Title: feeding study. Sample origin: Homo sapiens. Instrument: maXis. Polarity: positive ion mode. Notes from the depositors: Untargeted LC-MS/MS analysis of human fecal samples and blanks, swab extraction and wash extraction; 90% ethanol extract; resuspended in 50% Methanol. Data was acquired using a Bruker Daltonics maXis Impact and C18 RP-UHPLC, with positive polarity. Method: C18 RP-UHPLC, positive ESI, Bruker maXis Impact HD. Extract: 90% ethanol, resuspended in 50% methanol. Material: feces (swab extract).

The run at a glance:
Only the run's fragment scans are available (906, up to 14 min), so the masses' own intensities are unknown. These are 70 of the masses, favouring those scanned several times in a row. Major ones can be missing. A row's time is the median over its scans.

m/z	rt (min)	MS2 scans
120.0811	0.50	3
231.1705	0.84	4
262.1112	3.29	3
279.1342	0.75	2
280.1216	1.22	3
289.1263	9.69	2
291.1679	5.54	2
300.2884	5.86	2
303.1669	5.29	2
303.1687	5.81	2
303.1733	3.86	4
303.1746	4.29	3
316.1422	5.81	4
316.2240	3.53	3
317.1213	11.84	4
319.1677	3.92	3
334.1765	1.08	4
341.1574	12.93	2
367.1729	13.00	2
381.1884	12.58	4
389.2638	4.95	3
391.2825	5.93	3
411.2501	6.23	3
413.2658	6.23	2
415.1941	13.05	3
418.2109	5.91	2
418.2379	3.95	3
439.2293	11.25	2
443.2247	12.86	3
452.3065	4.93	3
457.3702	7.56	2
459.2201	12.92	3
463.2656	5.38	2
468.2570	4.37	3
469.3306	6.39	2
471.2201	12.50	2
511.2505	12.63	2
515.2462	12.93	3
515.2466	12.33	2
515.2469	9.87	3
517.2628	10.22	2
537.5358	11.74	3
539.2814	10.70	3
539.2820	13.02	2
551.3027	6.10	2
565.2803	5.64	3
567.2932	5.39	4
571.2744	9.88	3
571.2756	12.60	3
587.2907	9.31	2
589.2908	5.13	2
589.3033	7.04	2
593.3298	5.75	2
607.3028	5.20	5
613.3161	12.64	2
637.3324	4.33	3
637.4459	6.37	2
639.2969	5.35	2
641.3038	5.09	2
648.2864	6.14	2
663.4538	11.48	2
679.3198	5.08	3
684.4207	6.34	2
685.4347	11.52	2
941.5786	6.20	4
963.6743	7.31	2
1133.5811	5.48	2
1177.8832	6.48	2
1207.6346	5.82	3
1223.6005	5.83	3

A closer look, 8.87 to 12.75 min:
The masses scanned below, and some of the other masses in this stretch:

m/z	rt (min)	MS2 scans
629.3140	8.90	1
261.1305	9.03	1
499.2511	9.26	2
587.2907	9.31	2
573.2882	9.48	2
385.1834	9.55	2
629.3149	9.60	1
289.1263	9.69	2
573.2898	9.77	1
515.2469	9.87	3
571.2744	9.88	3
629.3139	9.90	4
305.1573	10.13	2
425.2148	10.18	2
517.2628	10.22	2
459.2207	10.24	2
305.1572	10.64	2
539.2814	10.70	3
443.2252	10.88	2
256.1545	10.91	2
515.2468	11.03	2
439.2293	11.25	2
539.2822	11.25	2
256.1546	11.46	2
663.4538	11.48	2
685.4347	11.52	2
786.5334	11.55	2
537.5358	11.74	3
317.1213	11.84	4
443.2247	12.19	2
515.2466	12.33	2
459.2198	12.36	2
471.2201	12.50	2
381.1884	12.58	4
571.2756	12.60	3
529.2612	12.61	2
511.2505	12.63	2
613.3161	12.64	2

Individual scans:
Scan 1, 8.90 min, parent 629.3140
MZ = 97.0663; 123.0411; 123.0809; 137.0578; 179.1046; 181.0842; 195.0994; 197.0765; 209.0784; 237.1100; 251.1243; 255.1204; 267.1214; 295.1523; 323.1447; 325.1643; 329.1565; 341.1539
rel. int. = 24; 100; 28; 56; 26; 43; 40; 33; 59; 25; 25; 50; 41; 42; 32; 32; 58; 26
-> Ranked ion formulas (unconfirmed): C29H50NaO13+, score 0.11. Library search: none.

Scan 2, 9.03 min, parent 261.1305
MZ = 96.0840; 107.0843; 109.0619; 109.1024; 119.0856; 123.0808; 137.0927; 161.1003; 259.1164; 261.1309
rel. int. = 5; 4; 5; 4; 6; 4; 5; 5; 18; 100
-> Low-mass fragments fit 109.1024 C8H13+. Ranked ion formulas (unconfirmed): C16H21OS+, score 0.49. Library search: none.

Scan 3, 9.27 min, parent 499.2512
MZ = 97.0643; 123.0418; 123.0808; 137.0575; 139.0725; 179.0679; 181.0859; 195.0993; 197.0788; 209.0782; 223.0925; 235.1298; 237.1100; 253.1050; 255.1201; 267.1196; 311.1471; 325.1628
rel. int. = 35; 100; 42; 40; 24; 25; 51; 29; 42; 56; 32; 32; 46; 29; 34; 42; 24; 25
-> Ranked ion formulas (unconfirmed): C23H40NaO10+, score 0.11. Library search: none.

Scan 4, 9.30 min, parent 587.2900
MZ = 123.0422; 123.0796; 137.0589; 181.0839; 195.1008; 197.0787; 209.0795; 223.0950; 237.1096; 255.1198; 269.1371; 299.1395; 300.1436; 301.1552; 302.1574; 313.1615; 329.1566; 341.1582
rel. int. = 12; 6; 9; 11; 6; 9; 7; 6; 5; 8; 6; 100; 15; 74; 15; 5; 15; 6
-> Tentative composition C33H39N4O6+. This scan alone may not settle the call.
Ranked candidates for C33H38N4O6 [M+H]+:
  C=CC1=C(C)C(=O)NC1=Cc1[nH]c(Cc2[nH]c(CC3=NC(=O)C(CC)=C3C)c(C)c2CCC(=O)O)c(CCC(=O)O)c1C: 0.27
  something else: 0.73
Peak assignments:
  137.0589: C8H9O2+
  181.0839: C5H13N2O5+
  195.1008: C11H15O3+
  197.0787: C5H13N2O6+
  255.1198: C20H15+
  299.1395: C17H19N2O3+
  301.1552: C17H21N2O3+
  329.1566: C23H21O2+

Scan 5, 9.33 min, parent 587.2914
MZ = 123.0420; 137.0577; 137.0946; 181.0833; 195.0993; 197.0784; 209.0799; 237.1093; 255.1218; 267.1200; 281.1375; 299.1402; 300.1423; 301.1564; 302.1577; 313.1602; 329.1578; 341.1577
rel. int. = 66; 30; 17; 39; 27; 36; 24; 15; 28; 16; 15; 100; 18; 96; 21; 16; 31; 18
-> Tentative composition C33H39N4O6+. This scan alone may not settle the call.
Ranked candidates for C33H38N4O6 [M+H]+:
  C=CC1=C(C)C(=O)NC1=Cc1[nH]c(Cc2[nH]c(CC3=NC(=O)C(CC)=C3C)c(C)c2CCC(=O)O)c(CCC(=O)O)c1C: 0.27
  something else: 0.73
Peak assignments:
  181.0833: C5H13N2O5+
  195.0993: C6H15N2O5+
  197.0784: C5H13N2O6+
  209.0799: C11H13O4+
  237.1093: C8H17N2O6+
  313.1602: C23H21O+

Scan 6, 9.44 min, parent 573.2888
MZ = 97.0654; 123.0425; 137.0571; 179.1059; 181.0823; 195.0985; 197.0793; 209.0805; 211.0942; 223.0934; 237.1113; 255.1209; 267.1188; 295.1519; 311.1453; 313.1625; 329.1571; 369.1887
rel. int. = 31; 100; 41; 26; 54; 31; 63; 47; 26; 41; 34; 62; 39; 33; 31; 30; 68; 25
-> Ranked ion formulas (unconfirmed): C26H46NaO12+, score 0.11. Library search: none.

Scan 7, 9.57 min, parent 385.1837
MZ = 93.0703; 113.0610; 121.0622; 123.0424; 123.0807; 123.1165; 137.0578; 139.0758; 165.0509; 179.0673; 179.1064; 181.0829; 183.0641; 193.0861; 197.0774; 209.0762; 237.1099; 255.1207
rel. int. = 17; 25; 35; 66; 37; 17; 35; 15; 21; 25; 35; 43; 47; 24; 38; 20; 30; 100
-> Tentative composition C17H30NaO8+.
Peak assignments:
  93.0703: C7H9+
  113.0610: C6H9O2+
  121.0622: C6H10NaO+
  137.0578: C6H10NaO2+
  139.0758: C8H11O2+
  165.0509: C7H10NaO3+
  179.0673: C8H12NaO3+
  181.0829: C8H14NaO3+
  193.0861: C11H13O3+
  197.0774: C8H14NaO4+ (C9H16O4 lost)
  237.1099: C11H18NaO4+ (C6H12O4 lost)

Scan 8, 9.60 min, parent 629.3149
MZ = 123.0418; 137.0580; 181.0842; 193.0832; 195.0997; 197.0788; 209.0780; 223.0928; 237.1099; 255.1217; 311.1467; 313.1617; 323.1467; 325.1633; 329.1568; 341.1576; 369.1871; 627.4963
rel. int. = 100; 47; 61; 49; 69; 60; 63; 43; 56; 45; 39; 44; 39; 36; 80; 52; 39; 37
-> Ranked ion formulas (unconfirmed): C29H50NaO13+, score 0.09. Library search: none.

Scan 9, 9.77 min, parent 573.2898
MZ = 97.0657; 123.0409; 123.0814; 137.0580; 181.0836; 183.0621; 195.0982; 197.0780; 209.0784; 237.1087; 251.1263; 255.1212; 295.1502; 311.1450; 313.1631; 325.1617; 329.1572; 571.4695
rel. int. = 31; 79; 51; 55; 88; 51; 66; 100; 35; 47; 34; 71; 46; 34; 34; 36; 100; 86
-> Ranked ion formulas (unconfirmed): C26H46NaO12+, score 0.11. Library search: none.

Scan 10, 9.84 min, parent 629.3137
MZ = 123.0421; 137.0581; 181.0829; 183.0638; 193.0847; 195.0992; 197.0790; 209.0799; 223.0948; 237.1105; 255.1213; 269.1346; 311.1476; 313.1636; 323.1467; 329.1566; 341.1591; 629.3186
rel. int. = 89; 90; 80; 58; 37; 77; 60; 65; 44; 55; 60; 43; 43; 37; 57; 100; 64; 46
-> Ranked ion formulas (unconfirmed): C29H50NaO13+, score 0.11. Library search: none.

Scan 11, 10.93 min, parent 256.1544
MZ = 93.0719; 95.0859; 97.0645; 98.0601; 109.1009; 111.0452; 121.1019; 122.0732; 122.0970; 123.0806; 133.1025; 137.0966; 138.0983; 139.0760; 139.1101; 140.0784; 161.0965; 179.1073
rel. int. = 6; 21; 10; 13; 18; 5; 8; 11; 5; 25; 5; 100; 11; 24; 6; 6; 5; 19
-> The ion is C13H22NO4+.
Peak assignments:
  93.0719: C7H9+ (C6H13NO4 lost)
  95.0859: C7H11+ (C6H11NO4 lost)
  97.0645: C6H9O+ (C7H13NO3 lost)
  98.0601: C5H8NO+ (C8H14O3 lost)
  109.1009: C8H13+ (C5H9NO4 lost)
  111.0452: C6H7O2+ (C7H15NO2 lost)
  121.1019: C9H13+ (C4H9NO4 lost)
  122.0970: C8H12N+ (C5H10O4 lost)
  133.1025: C10H13+ (C3H9NO4 lost)
  137.0966: C9H13O+ (C4H9NO3 lost)
  139.0760: C8H11O2+ (C5H11NO2 lost)
  139.1101: C9H15O+ (C4H7NO3 lost)
  161.0965: C11H13O+
  179.1073: C11H15O2+ (C2H7NO2 lost)

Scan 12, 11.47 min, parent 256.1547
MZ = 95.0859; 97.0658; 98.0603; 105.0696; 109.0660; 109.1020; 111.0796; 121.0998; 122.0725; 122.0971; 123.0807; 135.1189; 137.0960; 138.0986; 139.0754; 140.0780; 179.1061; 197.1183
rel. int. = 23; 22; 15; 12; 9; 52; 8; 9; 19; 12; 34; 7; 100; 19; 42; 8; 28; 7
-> The ion is C13H22NO4+.
Peak assignments:
  95.0859: C7H11+ (C6H11NO4 lost)
  97.0658: C6H9O+ (C7H13NO3 lost)
  98.0603: C5H8NO+ (C8H14O3 lost)
  105.0696: C8H9+ (C5H13NO4 lost)
  109.0660: C7H9O+ (C6H13NO3 lost)
  109.1020: C8H13+ (C5H9NO4 lost)
  111.0796: C7H11O+ (C6H11NO3 lost)
  121.0998: C9H13+ (C4H9NO4 lost)
  122.0971: C8H12N+ (C5H10O4 lost)
  135.1189: C10H15+ (C3H7NO4 lost)
  137.0960: C9H13O+ (C4H9NO3 lost)
  139.0754: C8H11O2+ (C5H11NO2 lost)
  179.1061: C11H15O2+ (C2H7NO2 lost)
  197.1183: C11H17O3+ (C2H5NO lost)

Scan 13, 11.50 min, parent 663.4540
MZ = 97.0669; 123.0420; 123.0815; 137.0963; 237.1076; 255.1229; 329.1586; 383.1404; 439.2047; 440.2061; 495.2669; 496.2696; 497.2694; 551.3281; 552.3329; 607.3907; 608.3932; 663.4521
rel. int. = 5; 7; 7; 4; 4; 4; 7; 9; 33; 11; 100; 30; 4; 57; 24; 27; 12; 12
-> Tentative: Tris(2,4-di-tert-butylphenyl)phosphate (C42H63O4P, [M+H]+), CC(C)(C)c1ccc(OP(=O)(Oc2ccc(C(C)(C)C)cc2C(C)(C)C)Oc2ccc(C(C)(C)C)cc2C(C)(C)C)c(C(C)(C)C)c1, or a close isomer. (Organic phosphoric acids and derivatives).
Peak assignments:
  383.1404: C22H24O4P+
  439.2047: C26H32O4P+
  495.2669: C30H40O4P+ (C12H24 lost)
  551.3281: C34H48O4P+ (C8H16 lost)
  607.3907: C38H56O4P+ (C4H8 lost)
  663.4521: C42H64O4P+ precursor

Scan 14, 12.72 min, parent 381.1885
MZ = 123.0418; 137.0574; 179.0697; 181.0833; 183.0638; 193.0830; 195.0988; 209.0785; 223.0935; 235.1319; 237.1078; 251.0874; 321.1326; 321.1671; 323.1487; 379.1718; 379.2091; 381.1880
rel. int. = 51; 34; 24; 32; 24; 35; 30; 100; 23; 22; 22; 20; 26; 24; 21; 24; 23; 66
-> Likely formula C18H30O7 ([M+Na]+, ion C18H30NaO7+).
Peak assignments:
  123.0418: C5H8NaO2+
  137.0574: C6H10NaO2+
  181.0833: C8H14NaO3+
  193.0830: C9H14NaO3+ (C9H16O4 lost)
  195.0988: C9H16NaO3+ (C9H14O4 lost)
  209.0785: C9H14NaO4+ (C9H16O3 lost)
  223.0935: C10H16NaO4+ (C8H14O3 lost)
  235.1319: C12H20NaO3+ (C6H10O4 lost)
  237.1078: C11H18NaO4+ (C7H12O3 lost)
  251.0874: C11H16NaO5+ (C7H14O2 lost)
  321.1326: C15H22NaO6+ (C3H8O lost)
  321.1671: C16H26NaO5+ (C2H4O2 lost)
  381.1880: C18H30NaO7+ precursor

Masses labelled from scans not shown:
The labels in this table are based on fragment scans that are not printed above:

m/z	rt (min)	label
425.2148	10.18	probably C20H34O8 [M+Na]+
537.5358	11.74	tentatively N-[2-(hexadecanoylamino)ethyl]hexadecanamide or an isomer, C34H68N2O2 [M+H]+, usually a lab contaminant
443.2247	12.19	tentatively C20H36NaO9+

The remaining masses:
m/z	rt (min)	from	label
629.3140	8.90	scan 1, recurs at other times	not assigned (perhaps background, or a peak's tail)
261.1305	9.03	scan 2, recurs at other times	not assigned (perhaps background, or a peak's tail)
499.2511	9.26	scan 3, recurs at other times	not assigned (perhaps background, or a peak's tail)
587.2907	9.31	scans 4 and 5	tentatively C33H39N4O6+
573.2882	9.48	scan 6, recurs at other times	not assigned (perhaps background, or a peak's tail)
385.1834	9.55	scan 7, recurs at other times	tentatively C17H30NaO8+ (perhaps background, or a peak's tail)
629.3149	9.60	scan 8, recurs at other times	not assigned (perhaps background, or a peak's tail)
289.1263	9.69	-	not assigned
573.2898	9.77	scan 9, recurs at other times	not assigned (perhaps background, or a peak's tail)
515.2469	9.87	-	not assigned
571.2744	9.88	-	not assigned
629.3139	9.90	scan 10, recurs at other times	not assigned (perhaps background, or a peak's tail)
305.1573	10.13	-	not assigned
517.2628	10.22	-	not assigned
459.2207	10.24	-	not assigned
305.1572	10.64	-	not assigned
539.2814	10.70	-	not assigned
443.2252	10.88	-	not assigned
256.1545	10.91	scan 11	C13H22NO4+
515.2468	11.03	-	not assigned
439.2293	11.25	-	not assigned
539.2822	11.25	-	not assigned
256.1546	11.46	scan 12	C13H22NO4+
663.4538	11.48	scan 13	tentatively Tris(2,4-di-tert-butylphenyl)phosphate or an isomer, C42H63O4P [M+H]+, usually a lab contaminant
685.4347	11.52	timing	probably [M+Na]+ of the molecule that gives 663.4538 (tentatively Tris(2,4-di-tert-butylphenyl)phosphate or an isomer), usually a lab contaminant
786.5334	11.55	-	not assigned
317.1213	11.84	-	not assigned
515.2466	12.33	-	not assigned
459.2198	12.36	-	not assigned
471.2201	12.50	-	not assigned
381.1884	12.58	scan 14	probably C18H30O7 [M+Na]+
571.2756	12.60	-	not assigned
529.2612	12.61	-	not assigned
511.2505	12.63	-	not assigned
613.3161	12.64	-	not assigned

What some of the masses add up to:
- At 11.48 min, 2 masses probably come from one molecule, tentatively Tris(2,4-di-tert-butylphenyl)phosphate or an isomer (C42H63O4P), usually a lab contaminant: 663.4538 [M+H]+ and 685.4347 [M+Na]+.